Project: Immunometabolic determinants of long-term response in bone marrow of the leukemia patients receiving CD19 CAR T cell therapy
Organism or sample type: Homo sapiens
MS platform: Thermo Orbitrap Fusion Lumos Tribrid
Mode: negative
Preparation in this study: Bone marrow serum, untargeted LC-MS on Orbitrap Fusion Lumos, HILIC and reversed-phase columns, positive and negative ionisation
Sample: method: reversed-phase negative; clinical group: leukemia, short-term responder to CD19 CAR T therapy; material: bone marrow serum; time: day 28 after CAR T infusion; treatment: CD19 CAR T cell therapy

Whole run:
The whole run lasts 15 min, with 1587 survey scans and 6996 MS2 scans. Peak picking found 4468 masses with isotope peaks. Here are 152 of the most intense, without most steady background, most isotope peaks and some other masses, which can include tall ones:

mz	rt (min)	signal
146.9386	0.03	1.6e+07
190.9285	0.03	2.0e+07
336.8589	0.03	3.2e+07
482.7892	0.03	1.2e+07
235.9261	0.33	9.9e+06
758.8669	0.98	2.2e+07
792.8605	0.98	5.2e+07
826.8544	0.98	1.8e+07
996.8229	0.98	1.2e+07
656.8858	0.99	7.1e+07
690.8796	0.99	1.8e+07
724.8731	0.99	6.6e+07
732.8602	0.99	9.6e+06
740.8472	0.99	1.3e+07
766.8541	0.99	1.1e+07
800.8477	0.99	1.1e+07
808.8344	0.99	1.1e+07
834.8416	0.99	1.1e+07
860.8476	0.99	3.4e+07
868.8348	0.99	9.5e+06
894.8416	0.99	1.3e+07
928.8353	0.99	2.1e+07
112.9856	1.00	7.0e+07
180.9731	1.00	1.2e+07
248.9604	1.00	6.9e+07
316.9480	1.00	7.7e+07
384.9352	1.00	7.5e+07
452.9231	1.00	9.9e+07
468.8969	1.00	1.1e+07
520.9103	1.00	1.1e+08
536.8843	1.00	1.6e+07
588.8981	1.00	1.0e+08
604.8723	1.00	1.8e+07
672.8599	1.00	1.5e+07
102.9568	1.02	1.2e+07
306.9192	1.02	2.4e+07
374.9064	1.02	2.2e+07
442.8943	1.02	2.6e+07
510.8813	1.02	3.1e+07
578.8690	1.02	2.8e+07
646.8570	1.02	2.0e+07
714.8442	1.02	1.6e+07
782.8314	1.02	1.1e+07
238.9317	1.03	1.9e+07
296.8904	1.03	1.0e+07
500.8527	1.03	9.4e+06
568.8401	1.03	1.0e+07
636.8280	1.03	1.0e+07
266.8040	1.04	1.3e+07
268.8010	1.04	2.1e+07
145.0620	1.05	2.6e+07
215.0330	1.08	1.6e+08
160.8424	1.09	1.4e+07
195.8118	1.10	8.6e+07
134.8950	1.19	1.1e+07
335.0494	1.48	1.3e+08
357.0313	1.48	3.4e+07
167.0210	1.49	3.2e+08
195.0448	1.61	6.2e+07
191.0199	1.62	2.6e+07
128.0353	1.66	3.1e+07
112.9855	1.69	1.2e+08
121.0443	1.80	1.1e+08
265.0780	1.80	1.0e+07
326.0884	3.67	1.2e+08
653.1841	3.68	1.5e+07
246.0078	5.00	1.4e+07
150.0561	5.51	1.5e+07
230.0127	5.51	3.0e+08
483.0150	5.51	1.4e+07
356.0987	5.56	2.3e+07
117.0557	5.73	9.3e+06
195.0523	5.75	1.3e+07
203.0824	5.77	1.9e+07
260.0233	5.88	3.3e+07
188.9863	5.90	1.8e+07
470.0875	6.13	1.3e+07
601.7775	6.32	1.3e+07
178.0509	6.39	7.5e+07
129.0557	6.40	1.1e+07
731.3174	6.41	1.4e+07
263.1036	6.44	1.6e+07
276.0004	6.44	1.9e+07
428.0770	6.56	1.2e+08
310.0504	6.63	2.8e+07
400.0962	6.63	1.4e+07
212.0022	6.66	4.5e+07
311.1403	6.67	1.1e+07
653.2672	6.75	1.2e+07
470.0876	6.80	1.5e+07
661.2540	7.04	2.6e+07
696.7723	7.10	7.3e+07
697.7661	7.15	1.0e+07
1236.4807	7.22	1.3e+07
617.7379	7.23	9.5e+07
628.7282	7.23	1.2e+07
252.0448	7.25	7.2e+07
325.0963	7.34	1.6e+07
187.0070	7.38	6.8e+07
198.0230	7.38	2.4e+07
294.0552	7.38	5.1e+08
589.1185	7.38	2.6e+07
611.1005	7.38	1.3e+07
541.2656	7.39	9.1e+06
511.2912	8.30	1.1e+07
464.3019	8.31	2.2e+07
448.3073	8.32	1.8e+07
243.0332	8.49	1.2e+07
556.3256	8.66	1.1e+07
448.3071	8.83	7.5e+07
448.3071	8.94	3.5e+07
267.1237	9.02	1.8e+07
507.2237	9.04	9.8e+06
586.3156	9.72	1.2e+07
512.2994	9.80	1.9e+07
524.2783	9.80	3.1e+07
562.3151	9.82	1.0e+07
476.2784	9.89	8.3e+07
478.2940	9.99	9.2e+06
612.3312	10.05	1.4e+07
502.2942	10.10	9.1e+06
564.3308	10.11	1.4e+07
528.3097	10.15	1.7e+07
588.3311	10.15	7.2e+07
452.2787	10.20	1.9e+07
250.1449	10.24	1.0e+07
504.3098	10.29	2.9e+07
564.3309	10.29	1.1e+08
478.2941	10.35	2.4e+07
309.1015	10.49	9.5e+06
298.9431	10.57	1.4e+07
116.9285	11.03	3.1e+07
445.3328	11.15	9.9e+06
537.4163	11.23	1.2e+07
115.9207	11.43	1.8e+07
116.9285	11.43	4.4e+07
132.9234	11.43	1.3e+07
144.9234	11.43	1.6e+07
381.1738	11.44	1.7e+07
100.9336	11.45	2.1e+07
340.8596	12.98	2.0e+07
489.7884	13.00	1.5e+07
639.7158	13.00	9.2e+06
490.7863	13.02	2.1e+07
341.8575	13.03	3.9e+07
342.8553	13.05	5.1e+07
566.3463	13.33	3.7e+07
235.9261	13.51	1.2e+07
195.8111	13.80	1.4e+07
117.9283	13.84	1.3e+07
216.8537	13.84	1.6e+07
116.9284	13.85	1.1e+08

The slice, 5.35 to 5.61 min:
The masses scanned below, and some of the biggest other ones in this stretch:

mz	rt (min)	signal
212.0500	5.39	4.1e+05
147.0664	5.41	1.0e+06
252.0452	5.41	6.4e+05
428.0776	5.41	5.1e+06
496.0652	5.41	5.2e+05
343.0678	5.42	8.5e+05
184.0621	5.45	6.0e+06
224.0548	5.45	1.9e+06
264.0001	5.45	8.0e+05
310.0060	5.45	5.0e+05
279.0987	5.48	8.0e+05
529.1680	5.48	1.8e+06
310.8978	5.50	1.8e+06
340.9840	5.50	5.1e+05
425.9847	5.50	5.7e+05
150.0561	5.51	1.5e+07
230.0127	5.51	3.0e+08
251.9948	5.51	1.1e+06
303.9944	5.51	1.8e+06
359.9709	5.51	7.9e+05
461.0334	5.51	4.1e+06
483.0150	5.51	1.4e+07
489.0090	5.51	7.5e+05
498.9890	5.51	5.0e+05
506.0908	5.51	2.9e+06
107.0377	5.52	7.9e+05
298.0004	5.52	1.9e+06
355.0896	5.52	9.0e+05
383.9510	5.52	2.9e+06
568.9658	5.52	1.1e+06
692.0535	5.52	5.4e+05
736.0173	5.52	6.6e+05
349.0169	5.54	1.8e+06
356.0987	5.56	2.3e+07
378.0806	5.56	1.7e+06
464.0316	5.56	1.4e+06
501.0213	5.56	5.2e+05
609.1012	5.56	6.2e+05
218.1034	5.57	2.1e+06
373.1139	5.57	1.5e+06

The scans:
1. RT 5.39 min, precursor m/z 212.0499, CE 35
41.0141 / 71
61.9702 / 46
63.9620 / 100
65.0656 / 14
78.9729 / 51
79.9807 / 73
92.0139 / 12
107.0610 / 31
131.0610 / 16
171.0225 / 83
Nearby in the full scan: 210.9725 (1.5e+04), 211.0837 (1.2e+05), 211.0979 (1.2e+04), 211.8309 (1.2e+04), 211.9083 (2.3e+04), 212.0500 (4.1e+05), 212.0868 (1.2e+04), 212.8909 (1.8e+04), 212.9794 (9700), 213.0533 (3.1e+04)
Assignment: C8H10N3O2S-; most likely C8H11N3O2S as [M-H]-. No structure assigned. (p = 0.99). Class: Benzene and substituted derivatives.
Structure candidates for C8H11N3O2S [M-H]-, most likely first: N'-(4-aminophenyl)sulfonylethanimidamide, CC(N)=NS(=O)(=O)c1ccc(N)cc1 44%; N'-(3-sulfamoylphenyl)ethanimidamide, CC(N)=Nc1cccc(S(N)(=O)=O)c1 4%; other 52%
Fragment ions: 107.0610: C6H7N2-; 131.0610: C8H7N2- loss of H3NO2S; 171.0225: C6H7N2O2S- loss of C2H3N

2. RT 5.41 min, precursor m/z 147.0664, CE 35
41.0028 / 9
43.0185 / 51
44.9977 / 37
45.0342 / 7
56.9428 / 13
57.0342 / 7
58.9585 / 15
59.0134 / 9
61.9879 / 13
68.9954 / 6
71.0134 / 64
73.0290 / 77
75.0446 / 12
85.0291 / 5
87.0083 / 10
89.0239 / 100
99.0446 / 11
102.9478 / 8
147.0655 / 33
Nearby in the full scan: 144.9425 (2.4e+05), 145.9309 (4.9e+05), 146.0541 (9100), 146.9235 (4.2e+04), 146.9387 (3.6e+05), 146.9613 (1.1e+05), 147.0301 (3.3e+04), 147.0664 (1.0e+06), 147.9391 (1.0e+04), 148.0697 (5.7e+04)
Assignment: The ion is C6H11O4-. (p = 1.00).
Fragment ions: 41.0028: C2HO-; 43.0185: C2H3O-; 44.9977: CHO2-; 45.0342: C2H5O-; 57.0342: C3H5O- loss of C3H6O3; 59.0134: C2H3O2- loss of C4H8O2; 71.0134: C3H3O2- loss of C3H8O2; 73.0290: C3H5O2- loss of C3H6O2; 75.0446: C3H7O2- loss of C3H4O2; 85.0291: C4H5O2- loss of C2H6O2; 87.0083: C3H3O3- loss of C3H8O; 89.0239: C3H5O3- loss of C3H6O; 99.0446: C5H7O2- loss of CH4O2; 147.0655: C6H11O4- precursor

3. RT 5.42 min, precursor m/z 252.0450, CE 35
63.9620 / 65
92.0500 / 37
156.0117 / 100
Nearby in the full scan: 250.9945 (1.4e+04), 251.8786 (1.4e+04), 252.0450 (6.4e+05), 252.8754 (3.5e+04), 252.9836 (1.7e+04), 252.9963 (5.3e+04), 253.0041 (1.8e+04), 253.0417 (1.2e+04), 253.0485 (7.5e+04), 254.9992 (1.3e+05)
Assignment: The ion is C10H10N3O3S-. May be an in-source fragment. (p = 1.00).
Fragment ions: 92.0500: C6H6N-; 156.0117: C6H6NO2S- loss of C4H4N2O

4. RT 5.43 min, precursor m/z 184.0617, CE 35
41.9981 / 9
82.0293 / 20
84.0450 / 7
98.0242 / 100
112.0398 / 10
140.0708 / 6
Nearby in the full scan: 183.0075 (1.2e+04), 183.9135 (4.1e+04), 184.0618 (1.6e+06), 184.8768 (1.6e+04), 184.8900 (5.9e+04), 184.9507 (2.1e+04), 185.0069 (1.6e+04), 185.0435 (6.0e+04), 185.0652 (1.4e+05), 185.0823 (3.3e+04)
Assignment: C8H10NO4-; most likely C8H11NO4 as [M-H]-. No structure assigned. (p = 0.98). Class: Carboxylic acids and derivatives.
Structure candidates for C8H11NO4 [M-H]-, most likely first: 2-(2,5-dioxopyrrolidin-1-yl)butanoic acid, CCC(C(=O)O)N1C(=O)CCC1=O 42%; other 58%
Fragment ions: 41.9981: CNO-; 82.0293: C4H4NO-; 84.0450: C4H6NO-; 98.0242: C4H4NO2- loss of C4H6O2; 112.0398: C5H6NO2- loss of C3H4O2; 140.0708: C7H10NO2- loss of CO2

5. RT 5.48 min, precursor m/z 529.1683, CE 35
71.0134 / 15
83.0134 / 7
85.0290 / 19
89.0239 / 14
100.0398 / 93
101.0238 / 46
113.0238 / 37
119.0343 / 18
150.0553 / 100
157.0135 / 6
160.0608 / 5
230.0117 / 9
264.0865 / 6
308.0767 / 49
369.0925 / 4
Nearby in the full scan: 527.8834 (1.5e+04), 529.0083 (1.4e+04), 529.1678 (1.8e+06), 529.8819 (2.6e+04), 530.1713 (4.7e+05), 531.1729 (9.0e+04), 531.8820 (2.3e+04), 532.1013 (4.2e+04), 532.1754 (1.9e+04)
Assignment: Candidate ion formulas, none certain: C22H29N2O13- 0.44. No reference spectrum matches.

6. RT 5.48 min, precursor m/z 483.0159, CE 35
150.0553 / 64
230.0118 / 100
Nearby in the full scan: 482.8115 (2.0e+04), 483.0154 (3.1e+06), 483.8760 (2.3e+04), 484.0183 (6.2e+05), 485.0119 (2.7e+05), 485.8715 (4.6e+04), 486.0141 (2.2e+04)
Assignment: The ion is C16H16N2NaO10S2-. Another ion of the same compound would help confirm this. (p = 0.93).
Fragment ions: 150.0553: C8H8NO2-; 230.0118: C8H8NO5S-

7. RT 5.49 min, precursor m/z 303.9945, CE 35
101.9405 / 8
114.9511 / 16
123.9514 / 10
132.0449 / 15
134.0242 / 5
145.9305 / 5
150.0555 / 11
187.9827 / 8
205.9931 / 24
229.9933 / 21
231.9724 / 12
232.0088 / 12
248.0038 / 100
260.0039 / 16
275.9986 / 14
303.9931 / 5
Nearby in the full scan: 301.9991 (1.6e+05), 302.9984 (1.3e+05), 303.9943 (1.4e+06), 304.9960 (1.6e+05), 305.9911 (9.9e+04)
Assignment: Mass differences fit CO to 275.9986, CO2 to 260.0039, C2H2O3 to 229.9933. Candidate ion formulas, none certain: C9H6NO11- 0.88. The first would be C9H7NO11 as [M-H]-. If C9H6NO11-: fragment formulas: 275.9986 C8H6NO10-, 260.0039 C8H6NO9-, 248.0038 C7H6NO9-, 232.0088 C7H6NO8-, 229.9933 C7H4NO8-, 205.9931 C5H4NO8-. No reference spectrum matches.

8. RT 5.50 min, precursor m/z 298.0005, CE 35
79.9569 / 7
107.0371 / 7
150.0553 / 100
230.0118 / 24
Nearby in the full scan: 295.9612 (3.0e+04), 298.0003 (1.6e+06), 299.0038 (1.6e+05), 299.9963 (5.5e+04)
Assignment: The ion is C9H9NNaO7S-. Another ion of the same compound would help confirm this. (p = 0.98).
Fragment ions: 150.0553: C8H8NO2-; 230.0118: C8H8NO5S- loss of CHNaO2

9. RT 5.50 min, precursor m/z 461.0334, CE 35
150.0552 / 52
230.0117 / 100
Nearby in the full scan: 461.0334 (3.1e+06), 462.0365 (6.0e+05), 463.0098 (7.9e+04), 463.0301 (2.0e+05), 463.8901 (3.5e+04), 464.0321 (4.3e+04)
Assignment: The ion is C16H17N2O10S2-. (p = 0.99).
Fragment ions: 150.0552: C8H8NO2-; 230.0117: C8H8NO5S-

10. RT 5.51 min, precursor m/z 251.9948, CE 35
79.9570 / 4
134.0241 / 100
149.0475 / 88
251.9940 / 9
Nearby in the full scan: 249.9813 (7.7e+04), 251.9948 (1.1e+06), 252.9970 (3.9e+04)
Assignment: [M+Na-2H]- of C8H9NO5S, probably Paracetamol sulfate, CC(=O)Nc1ccc(OS(=O)(=O)O)cc1. Another ion of the same compound would help confirm this. (p = 0.90).
Fragment ions: 134.0241: C7H4NO2-; 149.0475: C8H7NO2-•; 251.9940: C8H7NNaO5S- precursor

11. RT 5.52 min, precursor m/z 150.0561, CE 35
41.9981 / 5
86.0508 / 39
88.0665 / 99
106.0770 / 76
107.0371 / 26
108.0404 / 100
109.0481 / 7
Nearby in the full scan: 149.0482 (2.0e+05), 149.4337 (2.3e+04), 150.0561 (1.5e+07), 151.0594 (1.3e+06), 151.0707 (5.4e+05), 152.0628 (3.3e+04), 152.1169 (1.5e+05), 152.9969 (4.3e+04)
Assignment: Comes out with scan 6, whose fragments include this mass, so it may be a piece broken off in the ion source. Going by this scan only: The ion is C8H8NO2-. A better scan would help confirm this. Much of the strong signal is not assigned to this ion.

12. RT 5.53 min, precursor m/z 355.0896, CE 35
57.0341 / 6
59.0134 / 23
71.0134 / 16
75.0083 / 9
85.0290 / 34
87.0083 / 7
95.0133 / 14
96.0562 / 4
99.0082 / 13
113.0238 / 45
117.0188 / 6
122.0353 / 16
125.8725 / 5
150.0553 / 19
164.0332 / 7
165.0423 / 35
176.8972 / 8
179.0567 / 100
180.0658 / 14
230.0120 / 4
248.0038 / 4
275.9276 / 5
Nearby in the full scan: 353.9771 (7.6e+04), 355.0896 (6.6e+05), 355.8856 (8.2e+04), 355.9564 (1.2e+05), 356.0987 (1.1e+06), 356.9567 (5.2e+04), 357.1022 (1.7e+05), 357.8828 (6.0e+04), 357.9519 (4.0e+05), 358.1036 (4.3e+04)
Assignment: Ion formula probably C13H15N4O8-. (p = 0.65).
Fragment ions: 57.0341: C3H5O-; 59.0134: C2H3O2-; 71.0134: C3H3O2-; 75.0083: C2H3O3-; 85.0290: C4H5O2-; 87.0083: C3H3O3-; 95.0133: C5H3O2-; 96.0562: C4H6N3-; 99.0082: C4H3O3-; 113.0238: C5H5O3-; 117.0188: C4H5O4-; 122.0353: C5H4N3O-; 150.0553: C8H8NO2-; 165.0423: C8H7NO3-•; 179.0567: C7H7N4O2-; 180.0658: C9H10NO3-

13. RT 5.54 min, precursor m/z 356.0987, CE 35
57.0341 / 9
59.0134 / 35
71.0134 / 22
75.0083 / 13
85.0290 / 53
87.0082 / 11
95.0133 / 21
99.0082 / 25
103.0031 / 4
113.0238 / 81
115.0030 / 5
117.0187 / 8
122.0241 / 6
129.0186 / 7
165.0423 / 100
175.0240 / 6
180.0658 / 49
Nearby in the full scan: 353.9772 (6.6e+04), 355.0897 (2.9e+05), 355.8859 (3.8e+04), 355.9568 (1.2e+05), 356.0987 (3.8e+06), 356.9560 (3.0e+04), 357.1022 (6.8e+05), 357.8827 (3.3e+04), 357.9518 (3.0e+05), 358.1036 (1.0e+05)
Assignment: C15H18NO9-; most likely C15H19NO9 as [M-H]-. No structure assigned. (p = 0.98). Class: Organooxygen compounds.
Structure candidates for C15H19NO9 [M-H]-, most likely first: 2-methoxyacetaminophen glucuronide, COc1cc(OC2OC(C(=O)O)C(O)C(O)C2O)ccc1NC(C)=O 7%; COc1cc(NC(C)=O)ccc1OC1OC(C(=O)O)C(O)C(O)C1O 4%; other 89%
Fragment ions: 57.0341: C3H5O-; 59.0134: C2H3O2-; 71.0134: C3H3O2-; 75.0083: C2H3O3-; 85.0290: C4H5O2-; 87.0082: C3H3O3-; 95.0133: C5H3O2-; 99.0082: C4H3O3-; 103.0031: C3H3O4-; 113.0238: C5H5O3-; 115.0030: C4H3O4-; 117.0187: C4H5O4-; 122.0241: C6H4NO2-; 129.0186: C5H5O4-; 165.0423: C8H7NO3-•; 175.0240: C6H7O6-; 180.0658: C9H10NO3-

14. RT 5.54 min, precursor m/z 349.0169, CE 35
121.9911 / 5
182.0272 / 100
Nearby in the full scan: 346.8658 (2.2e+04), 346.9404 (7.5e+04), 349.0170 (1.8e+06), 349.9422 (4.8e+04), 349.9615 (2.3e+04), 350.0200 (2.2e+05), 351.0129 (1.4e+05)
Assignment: C11H13N2O7S2-; most likely C11H14N2O7S2 as [M-H]-. No structure assigned. (p = 0.99). Class: Carboxylic acids and derivatives.
Structure candidates for C11H14N2O7S2 [M-H]-, most likely first: CC(=O)Nc1ccc(OS(=O)(=O)O)c(SCC(N)C(=O)O)c1 (in silico) 16%; NC(CSC(Cc1ccc(OS(=O)(=O)O)cc1)=NO)C(=O)O (in silico) 3%; other 81%
Fragment ions: 121.9911: C2H4NO3S-; 182.0272: C8H8NO2S-

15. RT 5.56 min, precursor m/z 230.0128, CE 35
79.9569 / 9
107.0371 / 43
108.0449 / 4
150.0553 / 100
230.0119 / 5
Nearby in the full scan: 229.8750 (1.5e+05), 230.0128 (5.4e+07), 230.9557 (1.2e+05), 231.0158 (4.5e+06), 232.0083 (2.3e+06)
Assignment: Elutes with scan 10, and together they fit one molecule, C8H9NO5S, as [M+Na-2H]- there and [M-H]- here. That would make the ion C8H8NO5S-.
Fragment ions: 107.0371: C6H5NO-•; 108.0449: C6H6NO-; 150.0553: C8H8NO2- loss of SO3; 230.0119: C8H8NO5S- precursor

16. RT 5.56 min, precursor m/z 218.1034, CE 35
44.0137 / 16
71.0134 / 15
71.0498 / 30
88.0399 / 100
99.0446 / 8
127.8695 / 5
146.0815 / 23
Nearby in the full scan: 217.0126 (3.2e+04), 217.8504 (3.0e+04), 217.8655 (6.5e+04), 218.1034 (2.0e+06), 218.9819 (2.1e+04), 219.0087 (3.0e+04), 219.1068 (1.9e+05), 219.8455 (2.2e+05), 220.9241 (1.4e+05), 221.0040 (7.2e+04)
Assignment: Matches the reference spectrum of pantothenic acid. Formula C9H17NO5, ion [M-H]-, structure CC(C)(CO)C(O)C(=O)NCCC(=O)O. Class: Organooxygen compounds.
Fragment ions: 44.0137: CH2NO-; 71.0134: C3H3O2-; 71.0498: C4H7O- (piece *C(C)(C)CO); 88.0399: C3H6NO2-; 99.0446: C5H7O2-; 146.0815: C6H12NO3- (piece *NC(=O)C(O)C(C)(C)CO)

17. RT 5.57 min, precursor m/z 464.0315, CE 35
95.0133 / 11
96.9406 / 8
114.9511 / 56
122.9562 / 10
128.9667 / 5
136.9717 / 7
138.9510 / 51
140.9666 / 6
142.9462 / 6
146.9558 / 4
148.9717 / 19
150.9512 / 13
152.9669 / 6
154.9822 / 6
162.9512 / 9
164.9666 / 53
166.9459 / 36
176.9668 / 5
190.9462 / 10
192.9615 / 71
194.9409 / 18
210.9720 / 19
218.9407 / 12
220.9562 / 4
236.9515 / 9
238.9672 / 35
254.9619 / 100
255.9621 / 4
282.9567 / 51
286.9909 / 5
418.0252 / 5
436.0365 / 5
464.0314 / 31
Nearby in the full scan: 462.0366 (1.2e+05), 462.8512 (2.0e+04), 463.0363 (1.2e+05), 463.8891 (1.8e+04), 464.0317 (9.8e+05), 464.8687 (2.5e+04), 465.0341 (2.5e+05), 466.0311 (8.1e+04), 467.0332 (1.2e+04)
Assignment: Reads as inorganic or metal-containing ion. (p = 0.65)

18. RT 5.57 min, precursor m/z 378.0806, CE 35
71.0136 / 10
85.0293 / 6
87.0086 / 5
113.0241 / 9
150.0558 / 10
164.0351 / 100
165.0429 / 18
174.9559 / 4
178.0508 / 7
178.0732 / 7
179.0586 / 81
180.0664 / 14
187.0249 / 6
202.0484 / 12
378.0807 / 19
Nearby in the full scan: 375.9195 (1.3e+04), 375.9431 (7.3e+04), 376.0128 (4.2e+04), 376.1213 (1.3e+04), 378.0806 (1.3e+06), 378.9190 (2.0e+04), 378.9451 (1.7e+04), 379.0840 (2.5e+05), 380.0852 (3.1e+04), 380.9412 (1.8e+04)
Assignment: Comes out with scan 13, and together they fit one molecule, C15H19NO9, as [M-H]- there and [M+Na-2H]- here. That would make the ion C15H17NNaO9-.
Fragment ions: 71.0136: C3H3O2-; 85.0293: C4H5O2-; 87.0086: C3H3O3-; 113.0241: C5H5O3-; 150.0558: C8H8NO2-; 164.0351: C8H6NO3-; 165.0429: C8H7NO3-•; 178.0508: C9H8NO3-; 179.0586: C9H9NO3-•; 180.0664: C9H10NO3-; 202.0484: C9H9NNaO3-; 378.0807: C15H17NNaO9- precursor

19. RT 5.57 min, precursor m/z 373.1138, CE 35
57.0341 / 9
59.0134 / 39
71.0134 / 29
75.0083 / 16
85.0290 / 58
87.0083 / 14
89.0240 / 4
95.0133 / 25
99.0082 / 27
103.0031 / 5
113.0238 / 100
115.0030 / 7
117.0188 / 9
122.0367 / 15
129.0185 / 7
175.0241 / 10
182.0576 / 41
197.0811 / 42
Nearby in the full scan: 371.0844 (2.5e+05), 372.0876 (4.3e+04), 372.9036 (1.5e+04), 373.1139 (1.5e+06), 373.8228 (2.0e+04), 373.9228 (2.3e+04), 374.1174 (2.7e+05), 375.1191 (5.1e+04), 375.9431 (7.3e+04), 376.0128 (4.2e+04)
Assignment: C16H21O10-; most likely C16H22O10 as [M-H]-. No structure assigned. (p = 0.98). Class: Organooxygen compounds.
Fragment ions: 57.0341: C3H5O-; 59.0134: C2H3O2-; 71.0134: C3H3O2-; 75.0083: C2H3O3-; 85.0290: C4H5O2-; 87.0083: C3H3O3-; 89.0240: C3H5O3-; 95.0133: C5H3O2-; 99.0082: C4H3O3-; 103.0031: C3H3O4-; 113.0238: C5H5O3-; 115.0030: C4H3O4-; 117.0188: C4H5O4-; 122.0367: C7H6O2-•; 129.0185: C5H5O4-; 175.0241: C6H7O6-; 182.0576: C9H10O4-•; 197.0811: C10H13O4-

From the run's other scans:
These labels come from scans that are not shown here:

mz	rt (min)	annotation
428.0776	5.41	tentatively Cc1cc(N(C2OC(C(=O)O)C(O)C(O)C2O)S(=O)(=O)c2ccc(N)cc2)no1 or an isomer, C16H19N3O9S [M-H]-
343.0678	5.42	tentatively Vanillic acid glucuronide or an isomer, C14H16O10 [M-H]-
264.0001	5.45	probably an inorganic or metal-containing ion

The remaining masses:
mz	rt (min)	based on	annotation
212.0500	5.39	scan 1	probably C8H11N3O2S [M-H]-
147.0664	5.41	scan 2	C6H11O4-
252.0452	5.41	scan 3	C10H10N3O3S-
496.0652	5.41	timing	probably [M-H+HCOONa]- of the molecule that gives 428.0776 (C16H19N3O9S)
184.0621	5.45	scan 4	probably C8H11NO4 [M-H]-
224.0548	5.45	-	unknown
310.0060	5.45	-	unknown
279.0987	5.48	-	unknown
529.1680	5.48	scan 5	unknown
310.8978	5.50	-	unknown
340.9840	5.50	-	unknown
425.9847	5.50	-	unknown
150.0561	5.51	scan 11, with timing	C8H8NO2-, probably an in-source fragment of the molecule that gives 483.0150 (C16H16N2NaO10S2-)
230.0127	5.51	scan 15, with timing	probably [M-H]- of the molecule that gives 251.9948 (likely Paracetamol sulfate)
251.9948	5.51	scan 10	likely Paracetamol sulfate, C8H9NO5S [M+Na-2H]-
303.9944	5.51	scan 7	unknown
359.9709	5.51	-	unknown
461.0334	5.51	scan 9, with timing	probably [2M-H]- of the molecule that gives 251.9948 (likely Paracetamol sulfate)
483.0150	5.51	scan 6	probably C16H16N2NaO10S2-
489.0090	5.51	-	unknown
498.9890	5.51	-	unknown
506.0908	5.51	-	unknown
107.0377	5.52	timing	probably an in-source fragment of the molecule that gives 150.0561 (C8H8NO2-)
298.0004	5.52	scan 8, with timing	probably [M-H+HCOONa]- of the molecule that gives 251.9948 (likely Paracetamol sulfate)
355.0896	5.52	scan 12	tentatively C13H15N4O8-
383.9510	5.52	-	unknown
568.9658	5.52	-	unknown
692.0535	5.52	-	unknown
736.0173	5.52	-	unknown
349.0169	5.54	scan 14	probably C11H14N2O7S2 [M-H]-
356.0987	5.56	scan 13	probably C15H19NO9 [M-H]-
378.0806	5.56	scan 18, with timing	probably [M+Na-2H]- of the molecule that gives 356.0987 (C15H19NO9)
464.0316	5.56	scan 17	probably an inorganic or metal-containing ion
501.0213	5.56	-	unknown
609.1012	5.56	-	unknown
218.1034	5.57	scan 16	putatively pantothenic acid, C9H17NO5 [M-H]-
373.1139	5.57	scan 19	probably C16H22O10 [M-H]-

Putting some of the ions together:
- At 5.41 min, 2 masses probably come from one molecule, tentatively Cc1cc(N(C2OC(C(=O)O)C(O)C(O)C2O)S(=O)(=O)c2ccc(N)cc2)no1 or an isomer (C16H19N3O9S): 428.0776 [M-H]- and 496.0652 [M-H+HCOONa]-.
- At 5.51 min, 4 masses probably come from one molecule, likely Paracetamol sulfate (C8H9NO5S): 251.9948 [M+Na-2H]-, 230.0127 [M-H]-, 298.0004 [M-H+HCOONa]- and 461.0334 [2M-H]-.
- At 5.56 min, 2 masses probably come from one molecule, C15H19NO9: 356.0987 [M-H]- and 378.0806 [M+Na-2H]-.